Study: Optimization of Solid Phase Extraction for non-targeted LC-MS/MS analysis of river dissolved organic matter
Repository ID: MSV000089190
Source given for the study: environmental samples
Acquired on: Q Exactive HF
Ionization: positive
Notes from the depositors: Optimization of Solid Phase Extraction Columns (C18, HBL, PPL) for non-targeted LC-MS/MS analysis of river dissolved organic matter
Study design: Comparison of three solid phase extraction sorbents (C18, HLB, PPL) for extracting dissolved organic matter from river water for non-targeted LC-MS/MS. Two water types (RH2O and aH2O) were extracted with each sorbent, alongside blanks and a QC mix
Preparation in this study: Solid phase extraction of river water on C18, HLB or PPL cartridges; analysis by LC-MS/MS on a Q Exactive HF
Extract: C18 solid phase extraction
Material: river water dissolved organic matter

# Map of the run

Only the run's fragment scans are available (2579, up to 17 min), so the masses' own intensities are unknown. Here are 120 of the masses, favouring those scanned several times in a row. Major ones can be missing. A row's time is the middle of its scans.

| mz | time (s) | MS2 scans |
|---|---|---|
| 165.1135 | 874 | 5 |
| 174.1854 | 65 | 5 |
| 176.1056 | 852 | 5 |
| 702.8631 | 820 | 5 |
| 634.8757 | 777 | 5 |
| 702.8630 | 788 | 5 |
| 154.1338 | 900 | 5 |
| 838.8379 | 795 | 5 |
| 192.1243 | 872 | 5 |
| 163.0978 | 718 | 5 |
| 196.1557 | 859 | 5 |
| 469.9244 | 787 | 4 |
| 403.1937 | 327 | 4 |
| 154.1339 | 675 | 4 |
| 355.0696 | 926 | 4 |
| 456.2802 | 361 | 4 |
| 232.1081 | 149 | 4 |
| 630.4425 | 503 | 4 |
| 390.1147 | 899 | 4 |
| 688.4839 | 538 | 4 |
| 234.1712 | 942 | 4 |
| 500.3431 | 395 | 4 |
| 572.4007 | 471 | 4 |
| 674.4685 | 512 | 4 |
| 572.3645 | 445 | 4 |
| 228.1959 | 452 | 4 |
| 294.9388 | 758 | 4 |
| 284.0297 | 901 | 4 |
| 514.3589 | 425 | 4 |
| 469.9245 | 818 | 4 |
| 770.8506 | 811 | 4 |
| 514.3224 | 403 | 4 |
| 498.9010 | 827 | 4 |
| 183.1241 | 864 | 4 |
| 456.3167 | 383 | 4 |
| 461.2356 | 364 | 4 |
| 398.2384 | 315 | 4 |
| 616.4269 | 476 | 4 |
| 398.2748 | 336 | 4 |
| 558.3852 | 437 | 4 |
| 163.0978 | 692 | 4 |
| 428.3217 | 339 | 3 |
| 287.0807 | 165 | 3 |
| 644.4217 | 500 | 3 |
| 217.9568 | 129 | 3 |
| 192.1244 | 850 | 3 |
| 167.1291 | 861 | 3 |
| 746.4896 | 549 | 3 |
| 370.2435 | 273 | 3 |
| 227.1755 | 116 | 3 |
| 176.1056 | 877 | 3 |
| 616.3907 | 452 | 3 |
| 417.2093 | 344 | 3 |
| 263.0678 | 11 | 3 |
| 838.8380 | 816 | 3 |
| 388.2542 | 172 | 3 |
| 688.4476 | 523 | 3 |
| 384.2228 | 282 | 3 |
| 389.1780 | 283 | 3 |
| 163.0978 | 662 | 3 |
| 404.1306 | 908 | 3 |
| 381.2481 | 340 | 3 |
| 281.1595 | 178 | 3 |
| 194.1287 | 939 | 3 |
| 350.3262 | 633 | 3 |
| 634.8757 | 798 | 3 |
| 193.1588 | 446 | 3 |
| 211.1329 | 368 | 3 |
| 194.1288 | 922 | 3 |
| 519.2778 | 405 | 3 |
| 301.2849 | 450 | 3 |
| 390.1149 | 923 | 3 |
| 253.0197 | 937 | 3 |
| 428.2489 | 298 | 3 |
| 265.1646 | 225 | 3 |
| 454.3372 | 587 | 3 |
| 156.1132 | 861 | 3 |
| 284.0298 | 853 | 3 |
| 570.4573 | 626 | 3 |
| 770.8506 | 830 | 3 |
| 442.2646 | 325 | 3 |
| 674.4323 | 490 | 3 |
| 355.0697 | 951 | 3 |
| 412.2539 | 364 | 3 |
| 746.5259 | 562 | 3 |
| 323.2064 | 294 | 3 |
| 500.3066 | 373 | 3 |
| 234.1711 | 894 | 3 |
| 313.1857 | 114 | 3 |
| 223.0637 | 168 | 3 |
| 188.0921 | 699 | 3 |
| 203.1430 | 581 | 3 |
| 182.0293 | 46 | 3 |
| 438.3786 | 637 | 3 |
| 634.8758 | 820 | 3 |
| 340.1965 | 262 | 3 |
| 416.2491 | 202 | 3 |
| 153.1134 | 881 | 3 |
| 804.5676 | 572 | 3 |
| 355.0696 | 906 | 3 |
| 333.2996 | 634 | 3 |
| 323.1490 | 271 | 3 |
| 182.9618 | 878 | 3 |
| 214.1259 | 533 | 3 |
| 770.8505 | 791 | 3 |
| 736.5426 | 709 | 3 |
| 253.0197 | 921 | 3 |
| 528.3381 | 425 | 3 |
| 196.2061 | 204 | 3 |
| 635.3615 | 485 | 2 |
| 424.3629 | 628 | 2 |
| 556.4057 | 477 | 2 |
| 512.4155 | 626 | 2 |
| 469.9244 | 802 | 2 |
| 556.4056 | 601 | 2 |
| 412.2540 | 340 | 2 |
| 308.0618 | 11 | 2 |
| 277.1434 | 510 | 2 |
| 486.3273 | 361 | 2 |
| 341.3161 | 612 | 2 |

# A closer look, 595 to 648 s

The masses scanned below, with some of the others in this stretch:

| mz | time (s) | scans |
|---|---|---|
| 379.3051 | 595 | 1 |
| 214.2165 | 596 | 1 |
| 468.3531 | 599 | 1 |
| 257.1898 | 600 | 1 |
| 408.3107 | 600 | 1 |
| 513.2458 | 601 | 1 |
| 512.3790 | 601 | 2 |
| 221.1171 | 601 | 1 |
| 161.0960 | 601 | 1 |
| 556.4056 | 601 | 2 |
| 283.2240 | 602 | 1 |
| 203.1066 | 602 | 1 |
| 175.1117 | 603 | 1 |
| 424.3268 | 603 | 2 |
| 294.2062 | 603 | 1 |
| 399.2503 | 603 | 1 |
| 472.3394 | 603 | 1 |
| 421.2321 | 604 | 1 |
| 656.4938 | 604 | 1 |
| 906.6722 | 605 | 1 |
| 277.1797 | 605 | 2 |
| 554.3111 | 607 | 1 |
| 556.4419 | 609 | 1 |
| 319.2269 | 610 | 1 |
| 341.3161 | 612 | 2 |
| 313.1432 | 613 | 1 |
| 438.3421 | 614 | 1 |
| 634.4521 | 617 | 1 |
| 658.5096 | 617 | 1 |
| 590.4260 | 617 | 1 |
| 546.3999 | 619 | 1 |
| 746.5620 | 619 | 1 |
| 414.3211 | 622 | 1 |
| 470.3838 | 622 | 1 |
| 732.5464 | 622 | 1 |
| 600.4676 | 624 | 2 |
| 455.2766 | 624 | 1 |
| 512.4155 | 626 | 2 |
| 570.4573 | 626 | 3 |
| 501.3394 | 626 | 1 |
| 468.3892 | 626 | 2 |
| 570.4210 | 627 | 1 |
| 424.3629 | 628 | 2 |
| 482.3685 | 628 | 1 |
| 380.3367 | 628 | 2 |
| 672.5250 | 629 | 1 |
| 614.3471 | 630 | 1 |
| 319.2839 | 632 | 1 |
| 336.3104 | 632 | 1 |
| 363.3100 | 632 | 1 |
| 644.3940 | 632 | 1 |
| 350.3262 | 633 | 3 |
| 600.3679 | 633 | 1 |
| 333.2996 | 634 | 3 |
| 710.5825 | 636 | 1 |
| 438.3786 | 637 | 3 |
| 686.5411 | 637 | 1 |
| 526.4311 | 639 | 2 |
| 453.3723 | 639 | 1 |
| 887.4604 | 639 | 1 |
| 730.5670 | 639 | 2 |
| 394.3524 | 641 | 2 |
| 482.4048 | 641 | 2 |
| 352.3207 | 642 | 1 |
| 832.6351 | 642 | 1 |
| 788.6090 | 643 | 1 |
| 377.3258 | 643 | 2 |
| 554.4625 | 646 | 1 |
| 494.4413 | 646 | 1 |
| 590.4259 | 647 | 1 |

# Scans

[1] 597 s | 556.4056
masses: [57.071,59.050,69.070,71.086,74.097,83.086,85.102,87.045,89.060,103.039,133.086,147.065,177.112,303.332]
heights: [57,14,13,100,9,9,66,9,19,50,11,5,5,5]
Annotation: Ion C27H58NO10+, likely [M+NH4]+ of C27H54O10; structure open.
Peaks:
  m/z 177.112 C8H17O4+
  m/z 147.065 C6H11O4+
  m/z 133.086 C6H13O3+
  m/z 103.039 C4H7O3+
  m/z 89.060 C4H9O2+
  m/z 87.045 C4H7O2+
  m/z 85.102 C6H13+
  m/z 83.086 C6H11+
  m/z 71.086 C5H11+
  m/z 69.070 C5H9+
  m/z 59.050 C3H7O+
  m/z 57.071 C4H9+

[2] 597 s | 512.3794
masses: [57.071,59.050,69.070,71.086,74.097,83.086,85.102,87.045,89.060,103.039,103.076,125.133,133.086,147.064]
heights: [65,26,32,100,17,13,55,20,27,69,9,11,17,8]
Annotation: Ion C25H54NO9+, likely [M+NH4]+ of C25H50O9; structure open.
Peaks:
  m/z 147.064 C6H11O4+
  m/z 133.086 C6H13O3+
  m/z 125.133 C9H17+
  m/z 103.076 C5H11O2+
  m/z 103.039 C4H7O3+
  m/z 89.060 C4H9O2+
  m/z 87.045 C4H7O2+
  m/z 85.102 C6H13+
  m/z 83.086 C6H11+
  m/z 71.086 C5H11+
  m/z 69.070 C5H9+
  m/z 59.050 C3H7O+
  m/z 57.071 C4H9+

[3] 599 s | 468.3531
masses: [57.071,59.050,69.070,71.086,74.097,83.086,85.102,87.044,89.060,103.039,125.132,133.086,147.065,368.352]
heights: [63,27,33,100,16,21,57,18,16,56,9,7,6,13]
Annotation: Ion C23H50NO8+, likely [M+NH4]+ of C23H46O8; structure open. Class: Carboxylic acids and derivatives.
Structure candidates for C23H46O8 [M+NH4]+, most likely first:
  CCCCCCCCCCOCC(C)OCCOCCOCCOCCOCC(=O)O (in silico) (0.15)
  none of these (0.85)
Peaks:
  m/z 147.065 C6H11O4+
  m/z 133.086 C6H13O3+
  m/z 125.132 C9H17+
  m/z 103.039 C4H7O3+
  m/z 89.060 C4H9O2+
  m/z 87.044 C4H7O2+
  m/z 85.102 C6H13+
  m/z 83.086 C6H11+
  m/z 71.086 C5H11+
  m/z 69.070 C5H9+
  m/z 59.050 C3H7O+
  m/z 57.071 C4H9+

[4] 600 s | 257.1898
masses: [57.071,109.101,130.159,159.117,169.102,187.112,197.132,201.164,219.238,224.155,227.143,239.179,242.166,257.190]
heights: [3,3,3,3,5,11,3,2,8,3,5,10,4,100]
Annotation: Composition C18H25O+; not identified further.
Structure candidates for C18H24O [M+H]+, most likely first:
  4,6,6,7,8,8-hexamethyl-2,7-dihydro-1H-as-indacen-3-one, Cc1cc2c(c3c1C(=O)CC3)C(C)(C)C(C)C2(C)C (0.12)
  4,6,6,7,8,8-hexamethyl-1,7-dihydrocyclopenta[g]isochromene, CC1=COCc2cc3c(cc21)C(C)(C)C(C)C3(C)C (0.08)
  none of these (0.80)
Peaks:
  m/z 257.190 C18H25O+ precursor
  m/z 242.166 C17H22O+•
  m/z 239.179 C18H23+
  m/z 227.143 C16H19O+
  m/z 201.164 C15H21+
  m/z 197.132 C15H17+
  m/z 187.112 C13H15O+
  m/z 169.102 C13H13+
  m/z 159.117 C12H15+
  m/z 109.101 C8H13+
  m/z 57.071 C4H9+

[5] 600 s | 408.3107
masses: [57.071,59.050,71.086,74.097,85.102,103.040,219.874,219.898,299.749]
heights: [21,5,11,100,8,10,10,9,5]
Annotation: Composition C24H42NO4+; not identified further.
Peaks:
  m/z 103.040 C4H7O3+
  m/z 85.102 C6H13+
  m/z 74.097 C4H12N+
  m/z 71.086 C5H11+
  m/z 59.050 C3H7O+
  m/z 57.071 C4H9+

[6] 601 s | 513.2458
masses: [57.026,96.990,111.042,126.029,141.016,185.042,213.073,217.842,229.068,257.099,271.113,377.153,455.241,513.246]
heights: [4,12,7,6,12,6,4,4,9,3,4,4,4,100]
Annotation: Ion C27H38NaO8+, likely [M+Na]+ of C27H38O8; structure open.
Peaks:
  m/z 513.246 C27H38NaO8+ precursor
  m/z 455.241 C25H36NaO6+
  m/z 257.099 C10H18NaO6+
  m/z 229.068 C8H14NaO6+
  m/z 213.073 C8H14NaO5+
  m/z 185.042 C6H10NaO5+
  m/z 141.016 C4H6NaO4+
  m/z 111.042 C4H8NaO2+
  m/z 96.990 C2H2NaO3+

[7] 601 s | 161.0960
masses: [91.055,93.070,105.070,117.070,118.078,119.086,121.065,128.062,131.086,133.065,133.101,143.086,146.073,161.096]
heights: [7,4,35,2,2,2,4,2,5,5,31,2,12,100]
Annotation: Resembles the [M+H]+ spectrum of 4-Phenyl-3-buten-2-one (CC(=O)C=Cc1ccccc1, m/z 147.0804); the precursor differs by +CH2. Likely C11H12O, observed as [M+H]+. Likely change: one more CH2 (methylated form or homolog). Treat the relationship as a lead only.
Peaks:
  m/z 161.096 C11H13O+ precursor
  m/z 146.073 C10H10O+•
  m/z 143.086 C11H11+
  m/z 133.101 C10H13+
  m/z 131.086 C10H11+
  m/z 121.065 C8H9O+
  m/z 119.086 C9H11+
  m/z 117.070 C9H9+
  m/z 105.070 C8H9+
  m/z 93.070 C7H9+
  m/z 91.055 C7H7+

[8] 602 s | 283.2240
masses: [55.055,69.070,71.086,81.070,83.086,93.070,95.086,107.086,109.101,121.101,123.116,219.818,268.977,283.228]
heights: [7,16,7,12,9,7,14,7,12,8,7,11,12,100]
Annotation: Low-mass fragments fit 81.070 C6H9+, 71.086 C5H11+, 69.070 C5H9+. Formula: undetermined. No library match.

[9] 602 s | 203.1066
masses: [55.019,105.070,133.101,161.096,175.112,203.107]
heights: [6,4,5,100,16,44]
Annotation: Composition C13H15O2+; not identified further.
Peaks:
  m/z 203.107 C13H15O2+ precursor
  m/z 175.112 C12H15O+
  m/z 161.096 C11H13O+
  m/z 133.101 C10H13+
  m/z 105.070 C8H9+
  m/z 55.019 C3H3O+

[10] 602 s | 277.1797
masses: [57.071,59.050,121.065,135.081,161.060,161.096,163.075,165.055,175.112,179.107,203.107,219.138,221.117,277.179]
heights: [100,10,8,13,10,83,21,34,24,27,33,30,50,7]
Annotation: Composition C17H25O3+; not identified further.
Structure candidates for C17H24O3 [M+H]+, most likely first:
  CC(C)(C)C1=CC(=CC(=O)CO)C=C(C(C)(C)C)C1=O (0.10)
  none of these (0.90)
Peaks:
  m/z 277.179 C17H25O3+ precursor
  m/z 221.117 C13H17O3+
  m/z 219.138 C14H19O2+
  m/z 203.107 C13H15O2+
  m/z 179.107 C11H15O2+
  m/z 175.112 C12H15O+
  m/z 165.055 C9H9O3+
  m/z 163.075 C10H11O2+
  m/z 161.096 C11H13O+
  m/z 161.060 C10H9O2+
  m/z 135.081 C9H11O+
  m/z 121.065 C8H9O+
  m/z 59.050 C3H7O+
  m/z 57.071 C4H9+

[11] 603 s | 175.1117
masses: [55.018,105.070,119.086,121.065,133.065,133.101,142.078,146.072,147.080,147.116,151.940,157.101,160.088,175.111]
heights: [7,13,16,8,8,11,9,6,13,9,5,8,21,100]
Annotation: Composition C12H15O+; not identified further.
Peaks:
  m/z 175.111 C12H15O+ precursor
  m/z 160.088 C11H12O+•
  m/z 157.101 C12H13+
  m/z 147.116 C11H15+
  m/z 147.080 C10H11O+
  m/z 146.072 C10H10O+•
  m/z 142.078 C11H10+•
  m/z 133.101 C10H13+
  m/z 133.065 C9H9O+
  m/z 121.065 C8H9O+
  m/z 119.086 C9H11+
  m/z 105.070 C8H9+
  m/z 55.018 C3H3O+

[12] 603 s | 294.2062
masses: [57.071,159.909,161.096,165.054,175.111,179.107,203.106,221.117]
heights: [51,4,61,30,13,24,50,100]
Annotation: Composition C17H28NO3+; not identified further.
Peaks:
  m/z 221.117 C13H17O3+
  m/z 179.107 C11H15O2+
  m/z 175.111 C12H15O+
  m/z 165.054 C9H9O3+
  m/z 161.096 C11H13O+
  m/z 57.071 C4H9+

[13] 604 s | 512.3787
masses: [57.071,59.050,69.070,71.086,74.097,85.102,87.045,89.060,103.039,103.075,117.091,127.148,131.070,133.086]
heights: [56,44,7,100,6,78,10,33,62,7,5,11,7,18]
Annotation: Ion C25H54NO9+, likely [M+NH4]+ of C25H50O9; structure open. Class: Carboxylic acids and derivatives.
Peaks:
  m/z 133.086 C6H13O3+
  m/z 131.070 C6H11O3+
  m/z 127.148 C9H19+
  m/z 117.091 C6H13O2+
  m/z 103.075 C5H11O2+
  m/z 103.039 C4H7O3+
  m/z 89.060 C4H9O2+
  m/z 87.045 C4H7O2+
  m/z 85.102 C6H13+
  m/z 71.086 C5H11+
  m/z 69.070 C5H9+
  m/z 59.050 C3H7O+
  m/z 57.071 C4H9+

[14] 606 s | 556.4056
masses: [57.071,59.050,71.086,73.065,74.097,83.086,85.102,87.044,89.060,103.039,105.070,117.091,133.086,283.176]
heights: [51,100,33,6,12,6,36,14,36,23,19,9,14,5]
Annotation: Ion C27H58NO10+, likely [M+NH4]+ of C27H54O10; structure open.
Peaks:
  m/z 133.086 C6H13O3+
  m/z 117.091 C6H13O2+
  m/z 105.070 C8H9+
  m/z 103.039 C4H7O3+
  m/z 89.060 C4H9O2+
  m/z 87.044 C4H7O2+
  m/z 85.102 C6H13+
  m/z 83.086 C6H11+
  m/z 73.065 C4H9O+
  m/z 71.086 C5H11+
  m/z 59.050 C3H7O+
  m/z 57.071 C4H9+

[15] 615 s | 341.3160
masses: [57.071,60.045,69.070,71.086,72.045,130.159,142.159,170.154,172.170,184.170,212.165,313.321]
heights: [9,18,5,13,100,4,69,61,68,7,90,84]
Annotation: Ion C20H41N2O2+, likely [M+H]+ of C20H40N2O2; structure open.
Peaks:
  m/z 313.321 C19H41N2O+
  m/z 212.165 C12H22NO2+
  m/z 184.170 C11H22NO+
  m/z 172.170 C10H22NO+
  m/z 170.154 C10H20NO+
  m/z 142.159 C9H20N+
  m/z 72.045 C3H6NO+
  m/z 71.086 C5H11+
  m/z 69.070 C5H9+
  m/z 60.045 C2H6NO+
  m/z 57.071 C4H9+

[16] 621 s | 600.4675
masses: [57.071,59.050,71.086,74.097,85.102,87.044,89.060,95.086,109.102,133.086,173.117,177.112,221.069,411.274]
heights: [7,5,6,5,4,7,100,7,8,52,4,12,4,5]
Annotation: Composition C30H66NO10+; not identified further. Class: Organooxygen compounds.
Peaks:
  m/z 177.112 C8H17O4+
  m/z 173.117 C9H17O3+
  m/z 133.086 C6H13O3+
  m/z 109.102 C8H13+
  m/z 95.086 C7H11+
  m/z 89.060 C4H9O2+
  m/z 87.044 C4H7O2+
  m/z 85.102 C6H13+
  m/z 71.086 C5H11+
  m/z 59.050 C3H7O+
  m/z 57.071 C4H9+

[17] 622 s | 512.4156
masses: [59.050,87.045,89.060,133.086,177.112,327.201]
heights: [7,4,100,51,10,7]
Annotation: Ion C26H58NO8+, likely [M+NH4]+ of C26H54O8; structure open.
Peaks:
  m/z 327.201 C14H31O8+
  m/z 177.112 C8H17O4+
  m/z 133.086 C6H13O3+
  m/z 89.060 C4H9O2+
  m/z 59.050 C3H7O+

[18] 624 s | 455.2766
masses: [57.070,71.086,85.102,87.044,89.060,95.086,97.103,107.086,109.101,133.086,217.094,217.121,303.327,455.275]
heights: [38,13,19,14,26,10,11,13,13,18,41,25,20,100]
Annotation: Low-mass fragments fit 133.086 C6H13O3+, 109.101 C8H13+, 107.086 C8H11+, 89.060 C4H9O2+, 87.044 C4H7O2+, 85.102 C6H13+. Formula: undetermined. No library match.

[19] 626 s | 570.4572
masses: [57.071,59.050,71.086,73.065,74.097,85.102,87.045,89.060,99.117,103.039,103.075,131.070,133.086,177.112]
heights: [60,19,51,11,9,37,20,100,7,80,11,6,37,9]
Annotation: [M+NH4]+ of C29H60O9; a weak lead is CCCCCCCCCCCCCOCCOCCOCCOCCOCCOCCOCCOCCO or something close to it.
Peaks:
  m/z 177.112 C8H17O4+
  m/z 133.086 C6H13O3+
  m/z 131.070 C6H11O3+
  m/z 103.075 C5H11O2+
  m/z 103.039 C4H7O3+
  m/z 99.117 C7H15+
  m/z 89.060 C4H9O2+
  m/z 87.045 C4H7O2+
  m/z 85.102 C6H13+
  m/z 73.065 C4H9O+
  m/z 71.086 C5H11+
  m/z 59.050 C3H7O+
  m/z 57.071 C4H9+

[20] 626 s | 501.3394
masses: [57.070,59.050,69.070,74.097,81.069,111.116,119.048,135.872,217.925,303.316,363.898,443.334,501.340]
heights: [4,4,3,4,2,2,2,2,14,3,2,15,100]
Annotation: [M+Na]+ of C25H50O8; a weak lead is CCCCCCCCCCCCCOCCOCCOCCOCCOCCOCC(=O)O or something close to it. Class: Carboxylic acids and derivatives. Another ion of the same compound would help confirm this.
Peaks:
  m/z 501.340 C25H50NaO8+ precursor
  m/z 443.334 C23H48NaO6+
  m/z 111.116 C8H15+
  m/z 81.069 C6H9+
  m/z 69.070 C5H9+
  m/z 59.050 C3H7O+
  m/z 57.070 C4H9+

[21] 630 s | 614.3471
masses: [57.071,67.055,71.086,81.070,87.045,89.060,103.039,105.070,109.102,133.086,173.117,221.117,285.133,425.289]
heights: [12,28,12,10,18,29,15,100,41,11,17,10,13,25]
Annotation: Low-mass fragments fit 173.117 C9H17O3+, 133.086 C6H13O3+, 109.102 C8H13+, 105.070 C8H9+, 103.039 C4H7O3+, 89.060 C4H9O2+, 87.045 C4H7O2+, 81.070 C6H9+. Formula: undetermined. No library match.

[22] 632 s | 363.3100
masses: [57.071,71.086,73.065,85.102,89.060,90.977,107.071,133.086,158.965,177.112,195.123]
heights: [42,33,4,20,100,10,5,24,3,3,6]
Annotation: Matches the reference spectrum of 3,6,9,12-Tetraoxatetracosan-1-ol. Formula C20H42O5, ion [M+H]+, structure CCCCCCCCCCCCOCCOCCOCCOCCO. Chain isomers are possible.
Peaks:
  m/z 195.123 C8H19O5+
  m/z 107.071 C4H11O3+
  m/z 85.102 C6H13+
  m/z 73.065 C4H9O+
  m/z 71.086 C5H11+
  m/z 57.071 C4H9+

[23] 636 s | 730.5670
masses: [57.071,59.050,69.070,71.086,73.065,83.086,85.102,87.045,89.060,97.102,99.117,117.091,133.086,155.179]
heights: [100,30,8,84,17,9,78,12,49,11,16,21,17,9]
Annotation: Ion C37H80NO12+, likely [M+NH4]+ of C37H76O12; structure open. Class: Organooxygen compounds.
Structure candidates for C37H76O12 [M+NH4]+, most likely first:
  CCCCCCCCCCCCOCC(C)OCC(C)OCC(C)OCCOCCOCCOCCOCCOCCOCCOCCO (in silico) (0.12)
  CCCCCCCCCCCCCCCOCCOCCOCCOCCOCCOCCOCCOCCOCCOCCOCCO (0.06)
  none of these (0.82)
Peaks:
  m/z 155.179 C11H23+
  m/z 133.086 C6H13O3+
  m/z 117.091 C6H13O2+
  m/z 99.117 C7H15+
  m/z 97.102 C7H13+
  m/z 89.060 C4H9O2+
  m/z 87.045 C4H7O2+
  m/z 85.102 C6H13+
  m/z 83.086 C6H11+
  m/z 73.065 C4H9O+
  m/z 71.086 C5H11+
  m/z 69.070 C5H9+
  m/z 59.050 C3H7O+
  m/z 57.071 C4H9+

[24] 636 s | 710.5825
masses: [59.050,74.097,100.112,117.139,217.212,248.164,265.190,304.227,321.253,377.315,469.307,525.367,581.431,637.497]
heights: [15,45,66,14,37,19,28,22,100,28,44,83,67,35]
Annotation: Low-mass fragments fit 117.139 C6H17N2+, 100.112 C6H14N+. Formula: undetermined. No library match.

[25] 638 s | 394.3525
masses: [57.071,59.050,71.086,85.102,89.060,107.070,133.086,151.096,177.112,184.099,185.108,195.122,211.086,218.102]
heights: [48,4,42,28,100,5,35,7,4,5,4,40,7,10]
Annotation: Ion C21H48NO5+, likely [M+NH4]+ of C21H44O5; structure open. Class: Organooxygen compounds.
Peaks:
  m/z 195.122 C8H19O5+
  m/z 151.096 C6H15O4+
  m/z 107.070 C4H11O3+
  m/z 85.102 C6H13+
  m/z 71.086 C5H11+
  m/z 59.050 C3H7O+
  m/z 57.071 C4H9+

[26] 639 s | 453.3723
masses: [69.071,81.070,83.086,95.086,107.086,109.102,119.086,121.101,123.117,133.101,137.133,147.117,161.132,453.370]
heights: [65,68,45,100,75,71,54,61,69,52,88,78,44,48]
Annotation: Composition C31H49O2+; not identified further.
Peaks:
  m/z 453.370 C31H49O2+ precursor
  m/z 161.132 C12H17+
  m/z 147.117 C11H15+
  m/z 137.133 C10H17+
  m/z 133.101 C10H13+
  m/z 123.117 C9H15+
  m/z 121.101 C9H13+
  m/z 119.086 C9H11+
  m/z 109.102 C8H13+
  m/z 107.086 C8H11+
  m/z 95.086 C7H11+
  m/z 83.086 C6H11+
  m/z 81.070 C6H9+
  m/z 69.071 C5H9+

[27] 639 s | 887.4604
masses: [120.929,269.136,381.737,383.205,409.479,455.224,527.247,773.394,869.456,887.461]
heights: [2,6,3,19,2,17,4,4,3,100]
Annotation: Composition C42H72NaO18+; not identified further. Class: Peptidomimetics.
Peaks:
  m/z 887.461 C42H72NaO18+ precursor
  m/z 527.247 C24H40NaO11+
  m/z 455.224 C21H36NaO9+
  m/z 383.205 C18H32NaO7+
  m/z 269.136 C12H22NaO5+

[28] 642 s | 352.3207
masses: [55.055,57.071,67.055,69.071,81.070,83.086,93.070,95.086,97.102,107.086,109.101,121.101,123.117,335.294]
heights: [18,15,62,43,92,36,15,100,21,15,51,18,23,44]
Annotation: Ion C22H42NO2+, likely [M+NH4]+ of C22H38O2; structure open. Class: Fatty Acyls.
Peaks:
  m/z 335.294 C22H39O2+
  m/z 123.117 C9H15+
  m/z 121.101 C9H13+
  m/z 109.101 C8H13+
  m/z 107.086 C8H11+
  m/z 97.102 C7H13+
  m/z 95.086 C7H11+
  m/z 93.070 C7H9+
  m/z 83.086 C6H11+
  m/z 81.070 C6H9+
  m/z 69.071 C5H9+
  m/z 67.055 C5H7+
  m/z 57.071 C4H9+
  m/z 55.055 C4H7+

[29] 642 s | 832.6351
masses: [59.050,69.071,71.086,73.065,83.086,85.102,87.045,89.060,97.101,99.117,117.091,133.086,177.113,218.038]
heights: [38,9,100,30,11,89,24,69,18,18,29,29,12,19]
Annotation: Ion C42H90NO14+, likely [M+NH4]+ of C42H86O14; structure open.
Structure candidates for C42H86O14 [M+NH4]+, most likely first:
  CCCCCCCCCCCCOCC(C)OCC(C)OCC(C)OCC(C)OCCOCCOCCOCCOCCOCCOCCOCCOCCO (in silico) (0.16)
  CCCCCCCCCCCCCCCCOCCOCCOCCOCCOCCOCCOCCOCCOCCOCCOCCOCCOCCO (0.06)
  none of these (0.78)
Peaks:
  m/z 177.113 C8H17O4+
  m/z 133.086 C6H13O3+
  m/z 117.091 C6H13O2+
  m/z 99.117 C7H15+
  m/z 97.101 C7H13+
  m/z 89.060 C4H9O2+
  m/z 87.045 C4H7O2+
  m/z 85.102 C6H13+
  m/z 83.086 C6H11+
  m/z 73.065 C4H9O+
  m/z 71.086 C5H11+
  m/z 69.071 C5H9+
  m/z 59.050 C3H7O+

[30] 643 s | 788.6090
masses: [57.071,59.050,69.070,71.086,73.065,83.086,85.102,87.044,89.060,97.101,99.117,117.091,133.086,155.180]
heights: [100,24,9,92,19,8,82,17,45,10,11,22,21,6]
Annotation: Ion C40H86NO13+, likely [M+NH4]+ of C40H82O13; structure open. Class: Organooxygen compounds.
Structure candidates for C40H82O13 [M+NH4]+, most likely first:
  CCCCCCCCCCCCOCC(C)OCC(C)OCC(C)OCC(C)OCCOCCOCCOCCOCCOCCOCCOCCO (in silico) (0.17)
  CCCCCCCCCCCCCCCCOCCOCCOCCOCCOCCOCCOCCOCCOCCOCCOCCOCCO (0.03)
  none of these (0.80)
Peaks:
  m/z 155.180 C11H23+
  m/z 133.086 C6H13O3+
  m/z 117.091 C6H13O2+
  m/z 99.117 C7H15+
  m/z 97.101 C7H13+
  m/z 89.060 C4H9O2+
  m/z 87.044 C4H7O2+
  m/z 85.102 C6H13+
  m/z 83.086 C6H11+
  m/z 73.065 C4H9O+
  m/z 71.086 C5H11+
  m/z 69.070 C5H9+
  m/z 59.050 C3H7O+
  m/z 57.071 C4H9+

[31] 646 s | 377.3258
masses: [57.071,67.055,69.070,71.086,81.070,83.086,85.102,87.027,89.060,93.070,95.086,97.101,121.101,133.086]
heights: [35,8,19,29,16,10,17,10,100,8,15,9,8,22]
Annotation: Appears at about the same time as scan 25, and the two masses fit one molecule, C21H44O5, as [M+NH4]+ there and [M+H]+ here. So this ion is probably C21H45O5+.
Structure candidates for C21H44O5 [M+H]+, most likely first:
  2-[2-[2-(2-tridecoxyethoxy)ethoxy]ethoxy]ethanol, CCCCCCCCCCCCCOCCOCCOCCOCCO (0.32)
  none of these (0.68)
Peaks:
  m/z 121.101 C9H13+
  m/z 97.101 C7H13+
  m/z 95.086 C7H11+
  m/z 93.070 C7H9+
  m/z 85.102 C6H13+
  m/z 83.086 C6H11+
  m/z 81.070 C6H9+
  m/z 71.086 C5H11+
  m/z 69.070 C5H9+
  m/z 67.055 C5H7+
  m/z 57.071 C4H9+

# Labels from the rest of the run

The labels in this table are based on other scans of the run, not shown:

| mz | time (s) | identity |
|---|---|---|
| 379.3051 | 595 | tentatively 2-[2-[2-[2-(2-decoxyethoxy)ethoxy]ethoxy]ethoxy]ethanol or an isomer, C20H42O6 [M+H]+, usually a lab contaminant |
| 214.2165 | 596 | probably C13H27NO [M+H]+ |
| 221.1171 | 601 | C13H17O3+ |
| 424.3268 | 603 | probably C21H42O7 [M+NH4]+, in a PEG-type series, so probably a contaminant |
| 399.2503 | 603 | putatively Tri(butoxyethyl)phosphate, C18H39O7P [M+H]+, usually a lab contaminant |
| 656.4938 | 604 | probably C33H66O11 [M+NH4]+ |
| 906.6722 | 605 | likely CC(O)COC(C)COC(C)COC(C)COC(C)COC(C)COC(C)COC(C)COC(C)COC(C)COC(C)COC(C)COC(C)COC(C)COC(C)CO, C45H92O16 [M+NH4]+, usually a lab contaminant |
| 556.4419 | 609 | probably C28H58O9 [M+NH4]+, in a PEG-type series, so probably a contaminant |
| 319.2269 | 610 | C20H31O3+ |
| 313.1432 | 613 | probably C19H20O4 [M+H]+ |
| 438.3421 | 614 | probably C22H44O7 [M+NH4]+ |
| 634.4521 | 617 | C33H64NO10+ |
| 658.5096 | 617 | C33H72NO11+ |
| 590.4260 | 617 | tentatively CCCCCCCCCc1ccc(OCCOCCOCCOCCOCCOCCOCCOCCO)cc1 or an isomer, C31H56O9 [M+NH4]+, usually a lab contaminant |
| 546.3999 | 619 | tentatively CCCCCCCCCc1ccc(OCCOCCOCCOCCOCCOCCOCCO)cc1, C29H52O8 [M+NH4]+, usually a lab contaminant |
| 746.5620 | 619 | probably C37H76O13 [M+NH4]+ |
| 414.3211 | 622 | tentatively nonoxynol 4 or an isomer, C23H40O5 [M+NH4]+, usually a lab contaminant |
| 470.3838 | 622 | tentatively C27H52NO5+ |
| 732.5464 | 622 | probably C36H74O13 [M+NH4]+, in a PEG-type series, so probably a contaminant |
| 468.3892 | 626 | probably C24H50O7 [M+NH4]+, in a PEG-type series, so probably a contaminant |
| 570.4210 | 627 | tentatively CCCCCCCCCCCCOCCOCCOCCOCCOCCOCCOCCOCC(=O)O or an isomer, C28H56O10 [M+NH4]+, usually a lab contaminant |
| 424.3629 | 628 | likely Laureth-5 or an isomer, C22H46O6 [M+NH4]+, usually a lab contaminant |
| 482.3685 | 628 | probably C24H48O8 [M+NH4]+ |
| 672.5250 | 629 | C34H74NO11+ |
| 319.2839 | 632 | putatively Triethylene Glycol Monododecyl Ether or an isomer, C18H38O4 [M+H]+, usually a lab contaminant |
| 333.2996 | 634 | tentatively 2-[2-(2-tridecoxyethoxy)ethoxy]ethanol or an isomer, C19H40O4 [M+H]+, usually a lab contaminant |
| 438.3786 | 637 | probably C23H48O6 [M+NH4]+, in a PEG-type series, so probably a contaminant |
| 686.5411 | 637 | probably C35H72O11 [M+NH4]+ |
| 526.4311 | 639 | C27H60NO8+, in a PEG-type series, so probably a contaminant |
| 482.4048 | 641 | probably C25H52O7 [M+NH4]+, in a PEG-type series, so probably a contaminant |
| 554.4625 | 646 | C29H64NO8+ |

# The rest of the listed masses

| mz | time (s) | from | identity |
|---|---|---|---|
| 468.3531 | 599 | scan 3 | probably C23H46O8 [M+NH4]+, in a PEG-type series, so probably a contaminant |
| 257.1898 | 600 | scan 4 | C18H25O+ |
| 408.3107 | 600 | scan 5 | C24H42NO4+ |
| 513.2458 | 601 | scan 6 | probably C27H38O8 [M+Na]+ |
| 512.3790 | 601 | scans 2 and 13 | probably C25H50O9 [M+NH4]+, in a PEG-type series, so probably a contaminant |
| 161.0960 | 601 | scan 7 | probably C11H12O [M+H]+ |
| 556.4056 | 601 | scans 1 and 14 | probably C27H54O10 [M+NH4]+, in a PEG-type series, so probably a contaminant |
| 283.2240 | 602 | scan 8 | not assigned |
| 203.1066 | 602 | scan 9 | C13H15O2+ |
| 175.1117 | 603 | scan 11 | C12H15O+ |
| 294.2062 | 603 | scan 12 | C17H28NO3+ |
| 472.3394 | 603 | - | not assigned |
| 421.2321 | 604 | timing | probably [M+Na]+ of the molecule that gives 399.2503 (putatively Tri(butoxyethyl)phosphate), usually a lab contaminant |
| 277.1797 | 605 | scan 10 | C17H25O3+ |
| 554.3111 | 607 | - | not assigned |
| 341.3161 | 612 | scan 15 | probably C20H40N2O2 [M+H]+ |
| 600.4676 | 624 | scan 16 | C30H66NO10+, in a PEG-type series, so probably a contaminant |
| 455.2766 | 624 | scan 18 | not assigned |
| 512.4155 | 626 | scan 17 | probably C26H54O8 [M+NH4]+, in a PEG-type series, so probably a contaminant |
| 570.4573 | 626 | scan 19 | tentatively CCCCCCCCCCCCCOCCOCCOCCOCCOCCOCCOCCOCCO or an isomer, C29H60O9 [M+NH4]+, usually a lab contaminant |
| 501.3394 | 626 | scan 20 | tentatively CCCCCCCCCCCCCOCCOCCOCCOCCOCCOCC(=O)O or an isomer, C25H50O8 [M+Na]+, usually a lab contaminant |
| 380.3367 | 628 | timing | probably [M+NH4]+ of the molecule that gives 363.3100 (putatively 3,6,9,12-Tetraoxatetracosan-1-ol or an isomer), usually a lab contaminant |
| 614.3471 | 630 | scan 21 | not assigned |
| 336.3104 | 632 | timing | probably [M+NH4]+ of the molecule that gives 319.2839 (putatively Triethylene Glycol Monododecyl Ether or an isomer), usually a lab contaminant |
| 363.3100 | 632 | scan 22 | putatively 3,6,9,12-Tetraoxatetracosan-1-ol or an isomer, C20H42O5 [M+H]+, usually a lab contaminant |
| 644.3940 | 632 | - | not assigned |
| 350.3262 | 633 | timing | probably [M+NH4]+ of the molecule that gives 333.2996 (tentatively 2-[2-(2-tridecoxyethoxy)ethoxy]ethanol or an isomer), usually a lab contaminant |
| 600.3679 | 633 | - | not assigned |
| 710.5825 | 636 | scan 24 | not assigned |
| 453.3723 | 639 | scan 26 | C31H49O2+ |
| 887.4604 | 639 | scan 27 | C42H72NaO18+ |
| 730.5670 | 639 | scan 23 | probably C37H76O12 [M+NH4]+ |
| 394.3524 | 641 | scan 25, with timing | probably [M+NH4]+ of the molecule that gives 377.3258 (C21H44O5) |
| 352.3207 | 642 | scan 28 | probably C22H38O2 [M+NH4]+ |
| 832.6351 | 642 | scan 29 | probably C42H86O14 [M+NH4]+ |
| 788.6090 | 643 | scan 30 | probably C40H82O13 [M+NH4]+ |
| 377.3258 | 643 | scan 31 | probably C21H44O5 [M+H]+ |
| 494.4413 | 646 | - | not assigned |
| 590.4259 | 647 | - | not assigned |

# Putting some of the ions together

- At 603 s, 2 masses probably come from one molecule, putatively Tri(butoxyethyl)phosphate (C18H39O7P), usually a lab contaminant: 399.2503 [M+H]+ and 421.2321 [M+Na]+.
- At 632 s, 2 masses probably come from one molecule, putatively Triethylene Glycol Monododecyl Ether or an isomer (C18H38O4), usually a lab contaminant: 319.2839 [M+H]+ and 336.3104 [M+NH4]+.
- At 632 s, 2 masses probably come from one molecule, putatively 3,6,9,12-Tetraoxatetracosan-1-ol or an isomer (C20H42O5), usually a lab contaminant: 363.3100 [M+H]+ and 380.3367 [M+NH4]+.
- At 634 s, 2 masses probably come from one molecule, tentatively 2-[2-(2-tridecoxyethoxy)ethoxy]ethanol or an isomer (C19H40O4), usually a lab contaminant: 333.2996 [M+H]+ and 350.3262 [M+NH4]+.
- At 643 s, 2 masses probably come from one molecule, C21H44O5: 377.3258 [M+H]+ and 394.3524 [M+NH4]+.